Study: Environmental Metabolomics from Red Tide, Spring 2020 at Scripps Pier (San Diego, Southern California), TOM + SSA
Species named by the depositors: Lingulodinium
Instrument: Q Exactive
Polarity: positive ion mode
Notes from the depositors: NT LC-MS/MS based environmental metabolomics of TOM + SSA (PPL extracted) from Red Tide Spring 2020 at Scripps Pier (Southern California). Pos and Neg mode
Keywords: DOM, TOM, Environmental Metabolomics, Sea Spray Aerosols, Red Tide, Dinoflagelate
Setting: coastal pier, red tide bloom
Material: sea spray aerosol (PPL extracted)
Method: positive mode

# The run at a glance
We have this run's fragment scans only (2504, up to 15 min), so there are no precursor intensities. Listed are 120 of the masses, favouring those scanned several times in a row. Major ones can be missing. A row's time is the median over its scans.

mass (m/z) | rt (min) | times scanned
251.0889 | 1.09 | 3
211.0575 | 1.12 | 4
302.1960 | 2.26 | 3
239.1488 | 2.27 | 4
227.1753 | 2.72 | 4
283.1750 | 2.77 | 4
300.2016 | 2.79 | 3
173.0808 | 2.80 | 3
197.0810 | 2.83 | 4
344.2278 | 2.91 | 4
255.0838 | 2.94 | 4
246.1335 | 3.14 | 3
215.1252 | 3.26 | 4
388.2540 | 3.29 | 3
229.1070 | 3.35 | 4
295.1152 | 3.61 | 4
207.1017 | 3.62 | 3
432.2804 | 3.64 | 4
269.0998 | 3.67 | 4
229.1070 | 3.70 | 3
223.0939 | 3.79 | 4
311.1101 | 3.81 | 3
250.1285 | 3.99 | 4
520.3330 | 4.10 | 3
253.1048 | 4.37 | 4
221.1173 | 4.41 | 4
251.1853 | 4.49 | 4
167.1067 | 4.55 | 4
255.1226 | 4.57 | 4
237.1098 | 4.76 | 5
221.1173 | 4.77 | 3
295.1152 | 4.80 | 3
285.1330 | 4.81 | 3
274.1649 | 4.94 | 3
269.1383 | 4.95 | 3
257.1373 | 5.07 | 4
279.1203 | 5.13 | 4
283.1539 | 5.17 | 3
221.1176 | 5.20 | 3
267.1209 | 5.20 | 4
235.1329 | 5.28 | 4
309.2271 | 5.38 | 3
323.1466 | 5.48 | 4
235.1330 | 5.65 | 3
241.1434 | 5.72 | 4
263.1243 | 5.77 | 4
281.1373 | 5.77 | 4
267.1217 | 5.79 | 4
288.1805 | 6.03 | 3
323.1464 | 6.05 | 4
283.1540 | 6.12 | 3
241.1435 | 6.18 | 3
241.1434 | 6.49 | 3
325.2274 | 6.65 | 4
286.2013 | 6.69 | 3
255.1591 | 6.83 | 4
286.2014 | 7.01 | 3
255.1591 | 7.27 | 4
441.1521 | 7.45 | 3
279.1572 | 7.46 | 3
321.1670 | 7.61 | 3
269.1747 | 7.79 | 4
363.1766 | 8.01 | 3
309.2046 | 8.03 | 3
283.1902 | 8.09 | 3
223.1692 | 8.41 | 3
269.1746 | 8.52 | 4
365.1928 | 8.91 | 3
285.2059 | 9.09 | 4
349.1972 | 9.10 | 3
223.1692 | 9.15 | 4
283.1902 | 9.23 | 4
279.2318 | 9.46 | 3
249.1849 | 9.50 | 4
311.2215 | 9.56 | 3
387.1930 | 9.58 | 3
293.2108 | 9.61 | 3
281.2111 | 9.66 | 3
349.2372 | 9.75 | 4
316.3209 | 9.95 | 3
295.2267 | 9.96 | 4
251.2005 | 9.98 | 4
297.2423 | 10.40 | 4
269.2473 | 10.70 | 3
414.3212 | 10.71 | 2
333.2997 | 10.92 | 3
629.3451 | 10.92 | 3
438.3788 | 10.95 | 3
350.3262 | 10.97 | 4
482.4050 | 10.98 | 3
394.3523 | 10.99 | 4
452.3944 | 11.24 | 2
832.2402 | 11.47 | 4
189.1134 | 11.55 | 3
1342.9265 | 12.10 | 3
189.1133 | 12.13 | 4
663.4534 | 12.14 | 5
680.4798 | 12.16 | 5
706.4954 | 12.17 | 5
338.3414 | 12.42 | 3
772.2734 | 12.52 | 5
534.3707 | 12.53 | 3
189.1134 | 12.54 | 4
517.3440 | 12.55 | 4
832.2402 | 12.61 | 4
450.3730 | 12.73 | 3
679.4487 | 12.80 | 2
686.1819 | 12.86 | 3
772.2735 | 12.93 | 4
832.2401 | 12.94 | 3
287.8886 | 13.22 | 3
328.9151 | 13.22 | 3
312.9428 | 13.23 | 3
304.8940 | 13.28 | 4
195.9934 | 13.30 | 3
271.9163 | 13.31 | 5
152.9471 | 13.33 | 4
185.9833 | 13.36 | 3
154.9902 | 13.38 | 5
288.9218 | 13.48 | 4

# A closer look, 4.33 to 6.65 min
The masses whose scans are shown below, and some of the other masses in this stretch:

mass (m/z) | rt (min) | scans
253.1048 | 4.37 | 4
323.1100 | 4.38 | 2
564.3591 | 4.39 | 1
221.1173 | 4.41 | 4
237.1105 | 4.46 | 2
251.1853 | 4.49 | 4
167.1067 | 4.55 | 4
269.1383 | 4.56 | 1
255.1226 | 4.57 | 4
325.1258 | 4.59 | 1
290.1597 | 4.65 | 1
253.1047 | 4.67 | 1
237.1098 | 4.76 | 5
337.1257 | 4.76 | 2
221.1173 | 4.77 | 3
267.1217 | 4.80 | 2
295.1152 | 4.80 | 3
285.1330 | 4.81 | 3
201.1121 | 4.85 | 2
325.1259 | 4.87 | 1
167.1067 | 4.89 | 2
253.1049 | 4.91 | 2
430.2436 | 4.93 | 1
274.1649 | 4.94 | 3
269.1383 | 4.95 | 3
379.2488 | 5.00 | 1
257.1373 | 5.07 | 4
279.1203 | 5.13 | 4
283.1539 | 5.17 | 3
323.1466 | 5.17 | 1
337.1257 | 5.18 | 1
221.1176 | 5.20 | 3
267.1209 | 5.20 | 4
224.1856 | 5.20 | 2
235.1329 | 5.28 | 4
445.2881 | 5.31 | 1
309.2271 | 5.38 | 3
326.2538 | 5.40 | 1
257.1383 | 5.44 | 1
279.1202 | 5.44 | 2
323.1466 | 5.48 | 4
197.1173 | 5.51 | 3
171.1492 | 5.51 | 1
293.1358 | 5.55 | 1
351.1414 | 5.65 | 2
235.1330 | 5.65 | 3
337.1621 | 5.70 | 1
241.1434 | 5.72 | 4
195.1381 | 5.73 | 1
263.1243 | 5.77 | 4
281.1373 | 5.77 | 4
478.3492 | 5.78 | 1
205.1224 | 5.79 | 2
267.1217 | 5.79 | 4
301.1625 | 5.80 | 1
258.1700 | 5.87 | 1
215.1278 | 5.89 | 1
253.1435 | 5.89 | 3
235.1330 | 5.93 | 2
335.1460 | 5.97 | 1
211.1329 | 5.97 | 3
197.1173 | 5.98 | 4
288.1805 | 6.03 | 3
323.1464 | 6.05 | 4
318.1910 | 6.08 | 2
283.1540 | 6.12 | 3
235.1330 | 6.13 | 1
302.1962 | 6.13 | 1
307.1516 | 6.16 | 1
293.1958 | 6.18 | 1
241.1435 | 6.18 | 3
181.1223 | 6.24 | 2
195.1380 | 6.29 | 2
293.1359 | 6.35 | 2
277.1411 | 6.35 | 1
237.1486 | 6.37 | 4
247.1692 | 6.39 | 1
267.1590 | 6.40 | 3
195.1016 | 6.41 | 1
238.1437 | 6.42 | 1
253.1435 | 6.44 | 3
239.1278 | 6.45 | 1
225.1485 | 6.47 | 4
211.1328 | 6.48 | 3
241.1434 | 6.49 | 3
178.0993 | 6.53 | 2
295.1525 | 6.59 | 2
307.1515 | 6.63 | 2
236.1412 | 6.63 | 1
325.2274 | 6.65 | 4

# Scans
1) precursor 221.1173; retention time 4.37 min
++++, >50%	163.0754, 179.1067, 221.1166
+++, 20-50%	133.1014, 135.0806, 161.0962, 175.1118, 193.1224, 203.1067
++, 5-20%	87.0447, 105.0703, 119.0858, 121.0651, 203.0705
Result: Level 3: related to the [M+H-2H2O]+ ion of Dihydroartemisinin, CC1CCC2C(C)C(O)OC3OC4(C)CCC1C32OO4, with -C2H4 (-28.0313 Da). Ion formula C13H17O3+. Treat the relationship as a lead only.
Annotated peaks: m/z 105.0703 C8H9+ | m/z 119.0858 C9H11+ | m/z 121.0651 C8H9O+ | m/z 161.0962 C11H13O+ (C2H4O2 lost) | m/z 163.0754 C10H11O2+ (C3H6O lost) | m/z 175.1118 C12H15O+ (CH2O2 lost) | m/z 179.1067 C11H15O2+ (C2H2O lost) | m/z 193.1224 C12H17O2+ (CO lost) | m/z 203.1067 C13H15O2+ (H2O lost) | m/z 221.1166 precursor

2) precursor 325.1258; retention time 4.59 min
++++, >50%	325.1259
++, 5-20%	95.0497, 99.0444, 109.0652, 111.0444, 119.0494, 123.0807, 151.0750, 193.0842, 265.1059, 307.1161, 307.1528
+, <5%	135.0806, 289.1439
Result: Tentative composition C14H22NaO7+. This scan alone may not settle the call. (p = 0.82).
Annotated peaks: m/z 95.0497 C6H7O+ | m/z 99.0444 C5H7O2+ | m/z 109.0652 C7H9O+ | m/z 111.0444 C6H7O2+ | m/z 119.0494 C8H7O+ | m/z 151.0750 C9H11O2+ | m/z 193.0842 C9H14NaO3+ | m/z 265.1059 C12H18NaO5+ (C2H4O2 lost) | m/z 307.1161 C14H20NaO6+ (H2O lost) | m/z 325.1259 precursor

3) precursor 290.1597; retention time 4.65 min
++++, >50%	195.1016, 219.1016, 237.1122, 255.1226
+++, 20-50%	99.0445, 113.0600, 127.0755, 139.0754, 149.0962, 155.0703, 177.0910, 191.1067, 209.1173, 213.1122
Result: Ion formula C13H24NO6+; adduct and structure open. (p = 1.00).
Annotated peaks: m/z 99.0445 C5H7O2+ | m/z 113.0600 C6H9O2+ | m/z 127.0755 C7H11O2+ | m/z 139.0754 C8H11O2+ | m/z 155.0703 C8H11O3+ | m/z 177.0910 C11H13O2+ | m/z 191.1067 C12H15O2+ | m/z 195.1016 C11H15O3+ | m/z 209.1173 C12H17O3+ | m/z 213.1122 C11H17O4+ (C2H7NO2 lost) | m/z 219.1016 C13H15O3+ | m/z 237.1122 C13H17O4+ (2 H2O + NH3 lost) | m/z 255.1226 C13H19O5+ (H2O + NH3 lost)

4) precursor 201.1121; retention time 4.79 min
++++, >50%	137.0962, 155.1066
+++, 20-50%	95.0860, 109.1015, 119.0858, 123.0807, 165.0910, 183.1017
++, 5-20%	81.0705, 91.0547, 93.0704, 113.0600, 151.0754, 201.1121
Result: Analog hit: Sebacic acid | O=C(O)CCCCCCCCC(=O)O | [M+H-H2O]+ | delta +15.9949 | +O. Ion formula C10H17O4+. The formula is firmer than the structure.
Annotated peaks: m/z 81.0705 C6H9+ | m/z 93.0704 C7H9+ | m/z 95.0860 C7H11+ | m/z 113.0600 C6H9O2+ (C4H8O2 lost) | m/z 119.0858 C9H11+ | m/z 155.1066 C9H15O2+ (CH2O2 lost) | m/z 165.0910 C10H13O2+ (2 H2O lost) | m/z 183.1017 C10H15O3+ (H2O lost) | m/z 201.1121 precursor

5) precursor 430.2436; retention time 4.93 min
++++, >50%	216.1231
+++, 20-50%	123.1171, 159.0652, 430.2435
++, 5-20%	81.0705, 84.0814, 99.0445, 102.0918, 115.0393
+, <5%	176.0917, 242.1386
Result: Ion formula C21H36NO8+; adduct and structure open. (p = 0.99).
Annotated peaks: m/z 81.0705 C6H9+ | m/z 84.0814 C5H10N+ | m/z 99.0445 C5H7O2+ | m/z 102.0918 C5H12NO+ | m/z 115.0393 C5H7O3+ | m/z 123.1171 C9H15+ | m/z 159.0652 C7H11O4+ | m/z 176.0917 C7H14NO4+ | m/z 216.1231 C10H18NO4+ | m/z 242.1386 C12H20NO4+ | m/z 430.2435 precursor

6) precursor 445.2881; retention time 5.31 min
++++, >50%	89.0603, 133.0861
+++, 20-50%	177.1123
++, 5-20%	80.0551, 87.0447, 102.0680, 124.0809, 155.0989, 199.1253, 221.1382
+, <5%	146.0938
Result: By mass alone: 89.0603 C4H9O2+, 87.0447 C4H7O2+.

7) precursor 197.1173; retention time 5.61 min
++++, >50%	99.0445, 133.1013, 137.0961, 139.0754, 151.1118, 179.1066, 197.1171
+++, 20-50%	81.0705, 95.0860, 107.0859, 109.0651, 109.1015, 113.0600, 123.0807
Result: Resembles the [M+H-H2O]+ spectrum of 5-(6-Methyl-6-hydroxyheptyl)furan-2(5H)-one (CC(C)(O)CCCCCC1C=CC(=O)O1, m/z 195.1380); the precursor differs by +O -CH2. Ion formula C11H17O3+. The scaffold is a hypothesis.
Annotated peaks: m/z 81.0705 C6H9+ | m/z 95.0860 C7H11+ | m/z 99.0445 C5H7O2+ (C6H10O lost) | m/z 107.0859 C8H11+ (C3H6O3 lost) | m/z 109.0651 C7H9O+ (C4H8O2 lost) | m/z 109.1015 C8H13+ (C3H4O3 lost) | m/z 113.0600 C6H9O2+ (C5H8O lost) | m/z 139.0754 C8H11O2+ (C3H6O lost) | m/z 151.1118 C10H15O+ (CH2O2 lost) | m/z 179.1066 C11H15O2+ (H2O lost) | m/z 197.1171 precursor

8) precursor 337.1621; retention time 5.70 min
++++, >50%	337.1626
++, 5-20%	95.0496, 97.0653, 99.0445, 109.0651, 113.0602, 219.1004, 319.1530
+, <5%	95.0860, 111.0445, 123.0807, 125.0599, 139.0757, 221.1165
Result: Tentative composition C16H26NaO6+. (p = 0.61).
Annotated peaks: m/z 95.0496 C6H7O+ | m/z 95.0860 C7H11+ | m/z 97.0653 C6H9O+ | m/z 99.0445 C5H7O2+ | m/z 109.0651 C7H9O+ | m/z 111.0445 C6H7O2+ | m/z 113.0602 C6H9O2+ | m/z 125.0599 C7H9O2+ | m/z 139.0757 C8H11O2+ | m/z 219.1004 C11H16NaO3+ | m/z 319.1530 C16H24NaO5+ (H2O lost) | m/z 337.1626 precursor

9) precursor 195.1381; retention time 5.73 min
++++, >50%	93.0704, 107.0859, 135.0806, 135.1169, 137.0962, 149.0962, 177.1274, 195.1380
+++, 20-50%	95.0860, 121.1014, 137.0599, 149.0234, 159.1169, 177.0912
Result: Ion formula C12H19O2+; adduct and structure open. (p = 1.00).
Annotated peaks: m/z 93.0704 C7H9+ | m/z 95.0860 C7H11+ | m/z 107.0859 C8H11+ (C4H8O2 lost) | m/z 135.1169 C10H15+ (C2H4O2 lost) | m/z 137.0599 C8H9O2+ (C4H10 lost) | m/z 159.1169 C12H15+ (2 H2O lost) | m/z 177.1274 C12H17O+ (H2O lost) | m/z 195.1380 precursor

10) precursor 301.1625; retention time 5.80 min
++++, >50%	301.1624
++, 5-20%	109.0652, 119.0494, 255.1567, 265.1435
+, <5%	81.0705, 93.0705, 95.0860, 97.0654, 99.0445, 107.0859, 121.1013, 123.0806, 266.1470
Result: Ion C13H26NaO6+, likely [M+Na]+ of C13H26O6; structure open. Another ion of the same compound would help confirm this. (p = 0.74).
Annotated peaks: m/z 81.0705 C6H9+ | m/z 93.0705 C7H9+ | m/z 95.0860 C7H11+ | m/z 97.0654 C6H9O+ | m/z 99.0445 C5H7O2+ | m/z 107.0859 C8H11+ | m/z 109.0652 C7H9O+ | m/z 119.0494 C8H7O+ | m/z 255.1567 C12H24NaO4+ (CH2O2 lost) | m/z 301.1624 precursor

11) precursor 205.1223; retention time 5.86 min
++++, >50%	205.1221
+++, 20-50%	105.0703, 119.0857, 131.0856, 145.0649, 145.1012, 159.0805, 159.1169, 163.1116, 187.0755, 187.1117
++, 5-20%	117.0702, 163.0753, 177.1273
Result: Ion formula C13H17O2+; adduct and structure open. (p = 1.00).
Annotated peaks: m/z 105.0703 C8H9+ | m/z 117.0702 C9H9+ (C4H8O2 lost) | m/z 119.0857 C9H11+ (C4H6O2 lost) | m/z 131.0856 C10H11+ (C3H6O2 lost) | m/z 145.0649 C10H9O+ (C3H8O lost) | m/z 145.1012 C11H13+ (C2H4O2 lost) | m/z 159.0805 C11H11O+ (C2H6O lost) | m/z 159.1169 C12H15+ (CH2O2 lost) | m/z 163.0753 C10H11O2+ (C3H6 lost) | m/z 163.1116 C11H15O+ (C2H2O lost) | m/z 177.1273 C12H17O+ (CO lost) | m/z 187.1117 C13H15O+ (H2O lost) | m/z 205.1221 precursor

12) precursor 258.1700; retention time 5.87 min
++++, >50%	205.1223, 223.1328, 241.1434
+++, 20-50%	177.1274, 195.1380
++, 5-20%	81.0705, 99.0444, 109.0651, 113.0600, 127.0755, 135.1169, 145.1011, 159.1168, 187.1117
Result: Ion C13H24NO4+, likely [M+NH4]+ of C13H20O4; structure open. (p = 0.97).
Annotated peaks: m/z 81.0705 C6H9+ | m/z 99.0444 C5H7O2+ | m/z 109.0651 C7H9O+ | m/z 113.0600 C6H9O2+ | m/z 127.0755 C7H11O2+ | m/z 135.1169 C10H15+ | m/z 145.1011 C11H13+ | m/z 159.1168 C12H15+ | m/z 177.1274 C12H17O+ | m/z 187.1117 C13H15O+ | m/z 195.1380 C12H19O2+ (CH5NO2 lost) | m/z 205.1223 C13H17O2+ (2 H2O + NH3 lost) | m/z 223.1328 C13H19O3+ (H2O + NH3 lost) | m/z 241.1434 C13H21O4+ (NH3 lost)

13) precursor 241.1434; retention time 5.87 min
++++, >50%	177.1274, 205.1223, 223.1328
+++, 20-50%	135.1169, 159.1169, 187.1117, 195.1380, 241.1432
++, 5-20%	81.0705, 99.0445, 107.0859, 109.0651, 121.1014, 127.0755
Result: Ion formula C13H21O4+; adduct and structure open. (p = 1.00).
Annotated peaks: m/z 81.0705 C6H9+ | m/z 99.0445 C5H7O2+ | m/z 107.0859 C8H11+ | m/z 109.0651 C7H9O+ | m/z 127.0755 C7H11O2+ | m/z 135.1169 C10H15+ | m/z 159.1169 C12H15+ | m/z 177.1274 C12H17O+ (CH2O2 + H2O lost) | m/z 187.1117 C13H15O+ (3 H2O lost) | m/z 195.1380 C12H19O2+ (CH2O2 lost) | m/z 205.1223 C13H17O2+ (2 H2O lost) | m/z 223.1328 C13H19O3+ (H2O lost) | m/z 241.1432 precursor

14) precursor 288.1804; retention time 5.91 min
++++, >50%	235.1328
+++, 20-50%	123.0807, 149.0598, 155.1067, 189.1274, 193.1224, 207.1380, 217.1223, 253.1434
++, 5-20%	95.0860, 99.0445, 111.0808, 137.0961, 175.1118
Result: Ion C14H26NO5+, likely [M+NH4]+ of C14H22O5; structure open. (p = 0.95).
Annotated peaks: m/z 95.0860 C7H11+ | m/z 99.0445 C5H7O2+ | m/z 111.0808 C7H11O+ | m/z 149.0598 C9H9O2+ | m/z 155.1067 C9H15O2+ | m/z 175.1118 C12H15O+ | m/z 189.1274 C13H17O+ | m/z 193.1224 C12H17O2+ | m/z 207.1380 C13H19O2+ | m/z 217.1223 C14H17O2+ | m/z 235.1328 C14H19O3+ (2 H2O + NH3 lost) | m/z 253.1434 C14H21O4+ (H2O + NH3 lost)

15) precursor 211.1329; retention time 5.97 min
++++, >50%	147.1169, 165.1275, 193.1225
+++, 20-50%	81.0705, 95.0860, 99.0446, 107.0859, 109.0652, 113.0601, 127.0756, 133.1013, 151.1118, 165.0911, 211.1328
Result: Ion formula C12H19O3+; adduct and structure open. (p = 1.00).
Annotated peaks: m/z 81.0705 C6H9+ | m/z 95.0860 C7H11+ | m/z 99.0446 C5H7O2+ | m/z 107.0859 C8H11+ | m/z 109.0652 C7H9O+ | m/z 113.0601 C6H9O2+ (C6H10O lost) | m/z 127.0756 C7H11O2+ (C5H8O lost) | m/z 147.1169 C11H15+ (CH2O2 + H2O lost) | m/z 151.1118 C10H15O+ (C2H4O2 lost) | m/z 165.0911 C10H13O2+ (C2H6O lost) | m/z 165.1275 C11H17O+ (CH2O2 lost) | m/z 193.1225 C12H17O2+ (H2O lost) | m/z 211.1328 precursor

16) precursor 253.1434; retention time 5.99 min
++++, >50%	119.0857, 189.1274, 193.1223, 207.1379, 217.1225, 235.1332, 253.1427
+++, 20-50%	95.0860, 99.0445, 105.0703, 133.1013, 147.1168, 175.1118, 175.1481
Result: Ion formula C14H21O4+; adduct and structure open. (p = 1.00).
Annotated peaks: m/z 95.0860 C7H11+ | m/z 99.0445 C5H7O2+ | m/z 105.0703 C8H9+ | m/z 119.0857 C9H11+ | m/z 147.1168 C11H15+ | m/z 175.1118 C12H15O+ (C2H6O3 lost) | m/z 175.1481 C13H19+ (CH2O4 lost) | m/z 189.1274 C13H17O+ (CH2O2 + H2O lost) | m/z 193.1223 C12H17O2+ (C2H4O2 lost) | m/z 207.1379 C13H19O2+ (CH2O2 lost) | m/z 217.1225 C14H17O2+ (2 H2O lost) | m/z 235.1332 C14H19O3+ (H2O lost) | m/z 253.1427 precursor

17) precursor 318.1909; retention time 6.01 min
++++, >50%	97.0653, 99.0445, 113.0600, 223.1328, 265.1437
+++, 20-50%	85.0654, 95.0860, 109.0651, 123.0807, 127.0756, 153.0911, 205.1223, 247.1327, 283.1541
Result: Ion formula C15H28NO6+; adduct and structure open. (p = 1.00).
Annotated peaks: m/z 85.0654 C5H9O+ | m/z 95.0860 C7H11+ | m/z 97.0653 C6H9O+ | m/z 99.0445 C5H7O2+ | m/z 109.0651 C7H9O+ | m/z 113.0600 C6H9O2+ | m/z 127.0756 C7H11O2+ | m/z 153.0911 C9H13O2+ | m/z 205.1223 C13H17O2+ | m/z 223.1328 C13H19O3+ | m/z 247.1327 C15H19O3+ | m/z 265.1437 C15H21O4+ (2 H2O + NH3 lost) | m/z 283.1541 C15H23O5+ (H2O + NH3 lost)

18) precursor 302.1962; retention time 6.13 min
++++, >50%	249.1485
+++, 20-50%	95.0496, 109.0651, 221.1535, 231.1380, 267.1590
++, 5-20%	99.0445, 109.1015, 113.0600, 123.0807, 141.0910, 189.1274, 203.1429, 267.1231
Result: Ion C15H28NO5+, likely [M+NH4]+ of C15H24O5; structure open. (p = 0.95).
Annotated peaks: m/z 95.0496 C6H7O+ | m/z 99.0445 C5H7O2+ | m/z 109.0651 C7H9O+ | m/z 109.1015 C8H13+ | m/z 113.0600 C6H9O2+ | m/z 141.0910 C8H13O2+ | m/z 189.1274 C13H17O+ | m/z 203.1429 C14H19O+ | m/z 221.1535 C14H21O2+ | m/z 231.1380 C15H19O2+ | m/z 249.1485 C15H21O3+ (2 H2O + NH3 lost) | m/z 267.1590 C15H23O4+ (H2O + NH3 lost)

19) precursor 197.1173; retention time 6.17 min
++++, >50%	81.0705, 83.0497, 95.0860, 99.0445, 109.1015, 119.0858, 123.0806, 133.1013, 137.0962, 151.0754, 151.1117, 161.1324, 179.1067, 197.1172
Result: Ion formula C11H17O3+; adduct and structure open. (p = 1.00).
Annotated peaks: m/z 81.0705 C6H9+ | m/z 83.0497 C5H7O+ | m/z 95.0860 C7H11+ | m/z 99.0445 C5H7O2+ (C6H10O lost) | m/z 109.1015 C8H13+ (C3H4O3 lost) | m/z 119.0858 C9H11+ (C2H6O3 lost) | m/z 151.0754 C9H11O2+ (C2H6O lost) | m/z 151.1117 C10H15O+ (CH2O2 lost) | m/z 179.1067 C11H15O2+ (H2O lost) | m/z 197.1172 precursor

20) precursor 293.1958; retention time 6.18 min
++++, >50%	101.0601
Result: Ion C14H29O6+, likely [M+H]+ of C14H28O6; structure open. (p = 0.85).
Annotated peaks: m/z 101.0601 C5H9O2+

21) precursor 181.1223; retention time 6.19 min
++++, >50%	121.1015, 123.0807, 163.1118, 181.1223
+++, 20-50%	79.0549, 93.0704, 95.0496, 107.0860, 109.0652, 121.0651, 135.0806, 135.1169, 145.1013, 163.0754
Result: Ion formula C11H17O2+; adduct and structure open. (p = 1.00).
Annotated peaks: m/z 79.0549 C6H7+ | m/z 93.0704 C7H9+ (C4H8O2 lost) | m/z 95.0496 C6H7O+ (C5H10O lost) | m/z 107.0860 C8H11+ (C3H6O2 lost) | m/z 109.0652 C7H9O+ (C4H8O lost) | m/z 121.0651 C8H9O+ (C3H8O lost) | m/z 135.1169 C10H15+ (CH2O2 lost) | m/z 145.1013 C11H13+ (2 H2O lost) | m/z 163.1118 C11H15O+ (H2O lost) | m/z 181.1223 precursor

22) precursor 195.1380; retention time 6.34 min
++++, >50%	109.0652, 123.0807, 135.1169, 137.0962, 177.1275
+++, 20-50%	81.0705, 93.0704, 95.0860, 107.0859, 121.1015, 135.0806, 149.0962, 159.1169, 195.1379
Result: Ion formula C12H19O2+; adduct and structure open. (p = 1.00).
Annotated peaks: m/z 81.0705 C6H9+ | m/z 93.0704 C7H9+ | m/z 95.0860 C7H11+ | m/z 107.0859 C8H11+ (C4H8O2 lost) | m/z 109.0652 C7H9O+ (C5H10O lost) | m/z 135.1169 C10H15+ (C2H4O2 lost) | m/z 159.1169 C12H15+ (2 H2O lost) | m/z 177.1275 C12H17O+ (H2O lost) | m/z 195.1379 precursor

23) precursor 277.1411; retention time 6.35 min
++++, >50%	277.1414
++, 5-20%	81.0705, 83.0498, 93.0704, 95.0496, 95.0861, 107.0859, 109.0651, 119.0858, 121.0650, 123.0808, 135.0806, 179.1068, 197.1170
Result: Ion formula C14H22NaO4+; adduct and structure open. Another ion of the same compound would help confirm this. (p = 0.98).
Annotated peaks: m/z 81.0705 C6H9+ | m/z 83.0498 C5H7O+ | m/z 93.0704 C7H9+ | m/z 95.0496 C6H7O+ | m/z 95.0861 C7H11+ | m/z 107.0859 C8H11+ | m/z 109.0651 C7H9O+ | m/z 119.0858 C9H11+ | m/z 121.0650 C8H9O+ | m/z 179.1068 C11H15O2+ (C3H7NaO2 lost) | m/z 197.1170 C11H17O3+ (C3H5NaO lost) | m/z 277.1414 precursor

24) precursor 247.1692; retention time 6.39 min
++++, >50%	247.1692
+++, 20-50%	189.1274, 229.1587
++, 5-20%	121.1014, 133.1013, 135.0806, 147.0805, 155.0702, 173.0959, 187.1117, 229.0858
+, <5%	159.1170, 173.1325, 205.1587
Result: Ion formula C16H23O2+; adduct and structure open. (p = 1.00).
Candidates for C16H22O2 [M+H]+, with the chance of each: CC(=O)C=C(C)C=CC1C(C)=CC(=O)CC1(C)C, p=0.06 | 10-butyl-2-methyltricyclo[6.3.0.01,5]undec-10-ene-3,7-dione, CCCCC1=CC23C(CC(=O)C2C)CC(=O)C3C1, p=0.05 | other, p=0.89
Annotated peaks: m/z 147.0805 C10H11O+ | m/z 159.1170 C12H15+ (C4H8O2 lost) | m/z 173.0959 C12H13O+ (C4H10O lost) | m/z 173.1325 C13H17+ (C3H6O2 lost) | m/z 187.1117 C13H15O+ (C3H8O lost) | m/z 189.1274 C13H17O+ (C3H6O lost) | m/z 205.1587 C14H21O+ (C2H2O lost) | m/z 229.1587 C16H21O+ (H2O lost) | m/z 247.1692 precursor

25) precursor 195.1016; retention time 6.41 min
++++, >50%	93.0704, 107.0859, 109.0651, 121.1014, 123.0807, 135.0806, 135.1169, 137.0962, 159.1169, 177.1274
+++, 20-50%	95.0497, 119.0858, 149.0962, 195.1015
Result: Ion C11H15O3+, likely [M+H]+ of C11H14O3; structure open. (p = 0.87).
Annotated peaks: m/z 93.0704 C7H9+ | m/z 95.0497 C6H7O+ | m/z 107.0859 C8H11+ (C3H4O3 lost) | m/z 109.0651 C7H9O+ (C4H6O2 lost) | m/z 119.0858 C9H11+ (C2H4O3 lost) | m/z 195.1015 precursor

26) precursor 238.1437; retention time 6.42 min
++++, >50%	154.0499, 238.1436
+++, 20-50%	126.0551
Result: Ion C13H20NO3+, likely [M+H]+ of C13H19NO3; structure open. (p = 0.99).
Annotated peaks: m/z 126.0551 C6H8NO2+ | m/z 154.0499 C7H8NO3+ (C6H12 lost) | m/z 238.1436 precursor

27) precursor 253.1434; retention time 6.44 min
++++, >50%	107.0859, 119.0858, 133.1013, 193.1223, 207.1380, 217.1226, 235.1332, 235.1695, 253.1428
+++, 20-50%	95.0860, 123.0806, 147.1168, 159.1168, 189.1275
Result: Ion formula C14H21O4+; adduct and structure open. (p = 1.00).
Annotated peaks: m/z 95.0860 C7H11+ | m/z 107.0859 C8H11+ | m/z 119.0858 C9H11+ | m/z 147.1168 C11H15+ | m/z 159.1168 C12H15+ (C2H6O4 lost) | m/z 189.1275 C13H17O+ (CH2O2 + H2O lost) | m/z 193.1223 C12H17O2+ (C2H4O2 lost) | m/z 207.1380 C13H19O2+ (CH2O2 lost) | m/z 217.1226 C14H17O2+ (2 H2O lost) | m/z 235.1332 C14H19O3+ (H2O lost) | m/z 253.1428 precursor

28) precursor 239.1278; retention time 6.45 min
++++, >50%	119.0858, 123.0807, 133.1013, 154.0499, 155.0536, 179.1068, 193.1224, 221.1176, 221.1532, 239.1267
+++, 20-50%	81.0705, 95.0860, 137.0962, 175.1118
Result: Ion formula C13H19O4+; adduct and structure open. (p = 0.99).
Annotated peaks: m/z 81.0705 C6H9+ | m/z 95.0860 C7H11+ | m/z 119.0858 C9H11+ | m/z 175.1118 C12H15O+ (CH2O2 + H2O lost) | m/z 179.1068 C11H15O2+ (C2H4O2 lost) | m/z 193.1224 C12H17O2+ (CH2O2 lost) | m/z 221.1176 C13H17O3+ (H2O lost) | m/z 239.1267 precursor

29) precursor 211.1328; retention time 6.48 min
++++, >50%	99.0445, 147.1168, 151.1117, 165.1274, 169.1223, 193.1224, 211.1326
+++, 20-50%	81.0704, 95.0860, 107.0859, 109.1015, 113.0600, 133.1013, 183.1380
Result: Ion C12H19O3+, likely [M+H]+ of C12H18O3; structure open. (p = 0.77).
Annotated peaks: m/z 81.0704 C6H9+ | m/z 95.0860 C7H11+ | m/z 99.0445 C5H7O2+ | m/z 107.0859 C8H11+ | m/z 109.1015 C8H13+ | m/z 113.0600 C6H9O2+ (C6H10O lost) | m/z 147.1168 C11H15+ (CH2O2 + H2O lost) | m/z 151.1117 C10H15O+ (C2H4O2 lost) | m/z 165.1274 C11H17O+ (CH2O2 lost) | m/z 169.1223 C10H17O2+ (C2H2O lost) | m/z 183.1380 C11H19O2+ (CO lost) | m/z 193.1224 C12H17O2+ (H2O lost) | m/z 211.1326 precursor

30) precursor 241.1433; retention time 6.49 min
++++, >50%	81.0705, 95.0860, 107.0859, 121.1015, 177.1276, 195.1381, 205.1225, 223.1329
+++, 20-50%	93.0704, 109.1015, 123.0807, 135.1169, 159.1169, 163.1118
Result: Ion formula C13H21O4+; adduct and structure open. (p = 1.00).
Annotated peaks: m/z 81.0705 C6H9+ | m/z 93.0704 C7H9+ | m/z 95.0860 C7H11+ | m/z 107.0859 C8H11+ | m/z 109.1015 C8H13+ | m/z 135.1169 C10H15+ | m/z 159.1169 C12H15+ | m/z 163.1118 C11H15O+ (C2H6O3 lost) | m/z 177.1276 C12H17O+ (CH2O2 + H2O lost) | m/z 195.1381 C12H19O2+ (CH2O2 lost) | m/z 205.1225 C13H17O2+ (2 H2O lost) | m/z 223.1329 C13H19O3+ (H2O lost)

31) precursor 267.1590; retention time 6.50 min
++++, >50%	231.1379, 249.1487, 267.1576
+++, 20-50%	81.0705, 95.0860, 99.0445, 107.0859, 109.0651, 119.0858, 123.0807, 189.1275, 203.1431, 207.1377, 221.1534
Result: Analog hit: artemisinin | CC1CCC2C(C)C(=O)OC3OC4(C)CCC1C32OO4 | [M+H-H2O]+ | delta +2.0157 | +H2. Ion formula C15H23O4+. The link is tentative.
Annotated peaks: m/z 81.0705 C6H9+ | m/z 95.0860 C7H11+ | m/z 99.0445 C5H7O2+ | m/z 107.0859 C8H11+ | m/z 109.0651 C7H9O+ | m/z 119.0858 C9H11+ | m/z 189.1275 C13H17O+ (C2H6O3 lost) | m/z 203.1431 C14H19O+ (CH2O2 + H2O lost) | m/z 207.1377 C13H19O2+ (C2H4O2 lost) | m/z 221.1534 C14H21O2+ (CH2O2 lost) | m/z 231.1379 C15H19O2+ (2 H2O lost) | m/z 249.1487 C15H21O3+ (H2O lost) | m/z 267.1576 precursor

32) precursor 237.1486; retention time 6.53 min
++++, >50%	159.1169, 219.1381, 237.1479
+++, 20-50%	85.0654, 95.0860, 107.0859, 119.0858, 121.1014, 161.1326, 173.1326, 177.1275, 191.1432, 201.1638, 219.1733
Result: Ion formula C14H21O3+; adduct and structure open. (p = 0.99).
Annotated peaks: m/z 85.0654 C5H9O+ | m/z 95.0860 C7H11+ | m/z 107.0859 C8H11+ | m/z 119.0858 C9H11+ | m/z 159.1169 C12H15+ (C2H6O3 lost) | m/z 161.1326 C12H17+ (C2H4O3 lost) | m/z 173.1326 C13H17+ (CH2O2 + H2O lost) | m/z 177.1275 C12H17O+ (C2H4O2 lost) | m/z 191.1432 C13H19O+ (CH2O2 lost) | m/z 219.1381 C14H19O2+ (H2O lost) | m/z 237.1479 precursor

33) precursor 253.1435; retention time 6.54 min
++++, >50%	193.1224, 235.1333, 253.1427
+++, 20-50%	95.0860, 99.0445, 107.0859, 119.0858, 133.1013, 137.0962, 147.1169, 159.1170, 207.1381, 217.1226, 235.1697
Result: Ion C14H21O4+, likely [M+H]+ of C14H20O4; structure open. (p = 0.77).
Candidates for C14H20O4 [M+H]+, with the chance of each: CC1CCC2CC(=O)OC3OC4(C)CCC1C23O4, p=0.18 | other, p=0.82
Annotated peaks: m/z 95.0860 C7H11+ | m/z 99.0445 C5H7O2+ | m/z 107.0859 C8H11+ | m/z 119.0858 C9H11+ | m/z 147.1169 C11H15+ | m/z 159.1170 C12H15+ (C2H6O4 lost) | m/z 193.1224 C12H17O2+ (C2H4O2 lost) | m/z 207.1381 C13H19O2+ (CH2O2 lost) | m/z 217.1226 C14H17O2+ (2 H2O lost) | m/z 235.1333 C14H19O3+ (H2O lost) | m/z 253.1427 precursor

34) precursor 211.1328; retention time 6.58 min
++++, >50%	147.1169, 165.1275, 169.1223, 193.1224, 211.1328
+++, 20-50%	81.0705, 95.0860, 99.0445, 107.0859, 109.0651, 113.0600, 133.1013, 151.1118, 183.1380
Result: Ion C12H19O3+, likely [M+H]+ of C12H18O3; structure open. (p = 0.77).
Annotated peaks: m/z 81.0705 C6H9+ | m/z 95.0860 C7H11+ | m/z 99.0445 C5H7O2+ | m/z 107.0859 C8H11+ | m/z 109.0651 C7H9O+ | m/z 113.0600 C6H9O2+ (C6H10O lost) | m/z 147.1169 C11H15+ (CH2O2 + H2O lost) | m/z 151.1118 C10H15O+ (C2H4O2 lost) | m/z 165.1275 C11H17O+ (CH2O2 lost) | m/z 169.1223 C10H17O2+ (C2H2O lost) | m/z 183.1380 C11H19O2+ (CO lost) | m/z 193.1224 C12H17O2+ (H2O lost) | m/z 211.1328 precursor

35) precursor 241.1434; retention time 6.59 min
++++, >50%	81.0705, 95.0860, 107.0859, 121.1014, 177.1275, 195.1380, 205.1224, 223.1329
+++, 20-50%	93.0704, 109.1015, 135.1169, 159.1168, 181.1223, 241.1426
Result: Ion C13H21O4+, likely [M+H]+ of C13H20O4; structure open. (p = 0.92).
Annotated peaks: m/z 81.0705 C6H9+ | m/z 93.0704 C7H9+ | m/z 95.0860 C7H11+ | m/z 107.0859 C8H11+ | m/z 109.1015 C8H13+ | m/z 135.1169 C10H15+ | m/z 159.1168 C12H15+ | m/z 177.1275 C12H17O+ (CH2O2 + H2O lost) | m/z 181.1223 C11H17O2+ (C2H4O2 lost) | m/z 195.1380 C12H19O2+ (CH2O2 lost) | m/z 205.1224 C13H17O2+ (2 H2O lost) | m/z 223.1329 C13H19O3+ (H2O lost) | m/z 241.1426 precursor

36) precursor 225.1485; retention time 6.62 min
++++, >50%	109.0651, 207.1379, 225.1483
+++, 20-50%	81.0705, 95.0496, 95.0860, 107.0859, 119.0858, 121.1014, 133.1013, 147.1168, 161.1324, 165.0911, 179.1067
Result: Level 3: related to the [M+H]+ ion of Walleminone, C=C1CC(O)C(O)C(C)C(=O)CC2C1CC2(C)C, with -C2H4 (-28.0313 Da). Ion C13H21O3+, neutral C13H20O3. The link is tentative.
Annotated peaks: m/z 81.0705 C6H9+ | m/z 95.0496 C6H7O+ | m/z 95.0860 C7H11+ | m/z 107.0859 C8H11+ | m/z 109.0651 C7H9O+ | m/z 119.0858 C9H11+ | m/z 147.1168 C11H15+ (C2H6O3 lost) | m/z 161.1324 C12H17+ (CH2O2 + H2O lost) | m/z 165.0911 C10H13O2+ (C3H8O lost) | m/z 179.1067 C11H15O2+ (C2H6O lost) | m/z 207.1379 C13H19O2+ (H2O lost) | m/z 225.1483 precursor

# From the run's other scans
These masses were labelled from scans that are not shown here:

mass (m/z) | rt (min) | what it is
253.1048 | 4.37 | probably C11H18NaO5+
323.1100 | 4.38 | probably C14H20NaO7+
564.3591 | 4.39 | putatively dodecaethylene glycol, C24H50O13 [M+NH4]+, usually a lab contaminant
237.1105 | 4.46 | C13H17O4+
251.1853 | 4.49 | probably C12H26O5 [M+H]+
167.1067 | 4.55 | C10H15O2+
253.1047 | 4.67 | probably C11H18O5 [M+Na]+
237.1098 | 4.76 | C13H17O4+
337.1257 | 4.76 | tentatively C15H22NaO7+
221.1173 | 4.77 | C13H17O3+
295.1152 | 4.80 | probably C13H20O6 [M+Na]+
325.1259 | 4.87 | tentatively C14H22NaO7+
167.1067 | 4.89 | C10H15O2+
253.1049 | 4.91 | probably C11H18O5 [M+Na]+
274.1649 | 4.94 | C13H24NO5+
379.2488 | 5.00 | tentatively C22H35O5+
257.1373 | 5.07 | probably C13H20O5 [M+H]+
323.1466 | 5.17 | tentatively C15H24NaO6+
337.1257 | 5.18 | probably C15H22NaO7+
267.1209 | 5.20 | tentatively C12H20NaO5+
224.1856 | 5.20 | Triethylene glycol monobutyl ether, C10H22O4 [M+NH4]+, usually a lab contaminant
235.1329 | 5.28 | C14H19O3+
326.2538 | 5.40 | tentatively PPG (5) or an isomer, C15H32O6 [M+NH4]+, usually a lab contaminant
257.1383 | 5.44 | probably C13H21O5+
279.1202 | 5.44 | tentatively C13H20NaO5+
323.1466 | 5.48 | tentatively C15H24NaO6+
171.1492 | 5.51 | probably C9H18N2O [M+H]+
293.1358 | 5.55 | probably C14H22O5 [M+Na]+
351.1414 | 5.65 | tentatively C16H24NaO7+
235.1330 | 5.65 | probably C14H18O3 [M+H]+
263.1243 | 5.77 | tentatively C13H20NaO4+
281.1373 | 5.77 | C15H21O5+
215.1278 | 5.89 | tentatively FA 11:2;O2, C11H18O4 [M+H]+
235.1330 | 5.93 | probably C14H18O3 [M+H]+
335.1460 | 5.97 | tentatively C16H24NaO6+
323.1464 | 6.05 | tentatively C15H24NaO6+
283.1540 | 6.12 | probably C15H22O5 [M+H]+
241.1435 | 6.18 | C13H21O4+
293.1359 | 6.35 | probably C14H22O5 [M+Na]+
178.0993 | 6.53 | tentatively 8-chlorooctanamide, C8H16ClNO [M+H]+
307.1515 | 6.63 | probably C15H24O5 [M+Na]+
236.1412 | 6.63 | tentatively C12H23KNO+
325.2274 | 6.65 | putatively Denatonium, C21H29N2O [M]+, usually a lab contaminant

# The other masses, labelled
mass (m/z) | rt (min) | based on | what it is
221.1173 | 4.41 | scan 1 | C13H17O3+
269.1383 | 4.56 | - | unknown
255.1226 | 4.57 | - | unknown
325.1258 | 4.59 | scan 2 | tentatively C14H22NaO7+
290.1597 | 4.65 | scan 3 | C13H24NO6+
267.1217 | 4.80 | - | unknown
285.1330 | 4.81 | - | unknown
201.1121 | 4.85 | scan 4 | C10H17O4+
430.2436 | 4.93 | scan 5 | C21H36NO8+
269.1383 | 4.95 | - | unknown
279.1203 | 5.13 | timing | probably [M+Na]+ of the molecule that gives 257.1373 (C13H20O5)
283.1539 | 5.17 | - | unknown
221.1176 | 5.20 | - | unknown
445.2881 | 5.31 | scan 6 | unknown
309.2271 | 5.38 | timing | probably [M+H]+ of the molecule that gives 326.2538 (tentatively PPG (5) or an isomer), usually a lab contaminant
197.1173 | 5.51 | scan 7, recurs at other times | C11H17O3+ (perhaps background, or a peak's tail)
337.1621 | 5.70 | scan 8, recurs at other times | tentatively C16H26NaO6+ (perhaps background, or a peak's tail)
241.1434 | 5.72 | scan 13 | C13H21O4+
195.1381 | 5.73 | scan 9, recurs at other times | C12H19O2+ (perhaps background, or a peak's tail)
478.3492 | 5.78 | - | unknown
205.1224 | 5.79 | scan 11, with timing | probably [M+H-2H2O]+ of the molecule that gives 258.1700 (C13H20O4)
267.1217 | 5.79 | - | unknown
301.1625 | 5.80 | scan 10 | probably C13H26O6 [M+Na]+
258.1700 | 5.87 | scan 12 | probably C13H20O4 [M+NH4]+
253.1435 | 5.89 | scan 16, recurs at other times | C14H21O4+ (perhaps background, or a peak's tail)
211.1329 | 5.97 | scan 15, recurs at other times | C12H19O3+ (perhaps background, or a peak's tail)
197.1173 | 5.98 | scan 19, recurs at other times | C11H17O3+ (perhaps background, or a peak's tail)
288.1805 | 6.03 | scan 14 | probably C14H22O5 [M+NH4]+
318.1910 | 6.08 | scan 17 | C15H28NO6+
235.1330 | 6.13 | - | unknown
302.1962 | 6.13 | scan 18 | probably C15H24O5 [M+NH4]+
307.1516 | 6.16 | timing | probably [M+Na]+ of the molecule that gives 302.1962 (C15H24O5)
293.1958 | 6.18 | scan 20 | probably C14H28O6 [M+H]+
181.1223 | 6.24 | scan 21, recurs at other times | C11H17O2+ (perhaps background, or a peak's tail)
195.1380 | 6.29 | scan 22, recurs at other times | C12H19O2+ (perhaps background, or a peak's tail)
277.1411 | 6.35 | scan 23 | probably C14H22NaO4+
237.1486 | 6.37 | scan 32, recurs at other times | C14H21O3+ (perhaps background, or a peak's tail)
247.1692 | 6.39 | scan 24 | C16H23O2+
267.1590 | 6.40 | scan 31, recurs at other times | C15H23O4+ (perhaps background, or a peak's tail)
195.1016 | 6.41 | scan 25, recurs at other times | probably C11H14O3 [M+H]+ (perhaps background, or a peak's tail)
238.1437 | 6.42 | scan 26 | probably C13H19NO3 [M+H]+
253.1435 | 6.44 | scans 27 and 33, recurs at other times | probably C14H20O4 [M+H]+ (perhaps background, or a peak's tail)
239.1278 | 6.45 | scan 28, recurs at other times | C13H19O4+ (perhaps background, or a peak's tail)
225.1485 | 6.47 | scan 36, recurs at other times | probably C13H20O3 [M+H]+ (perhaps background, or a peak's tail)
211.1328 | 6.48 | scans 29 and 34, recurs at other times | probably C12H18O3 [M+H]+ (perhaps background, or a peak's tail)
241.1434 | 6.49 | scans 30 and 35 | probably C13H20O4 [M+H]+
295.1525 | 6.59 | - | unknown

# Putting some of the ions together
- At 5.07 min, 2 masses probably come from one molecule, C13H20O5: 257.1373 [M+H]+ and 279.1203 [M+Na]+.
- At 5.40 min, 2 masses probably come from one molecule, tentatively PPG (5) or an isomer (C15H32O6), usually a lab contaminant: 326.2538 [M+NH4]+ and 309.2271 [M+H]+.
- At 5.87 min, 2 masses probably come from one molecule, C13H20O4: 258.1700 [M+NH4]+ and 205.1224 [M+H-2H2O]+.
- At 6.13 min, 2 masses probably come from one molecule, C15H24O5: 302.1962 [M+NH4]+ and 307.1516 [M+Na]+.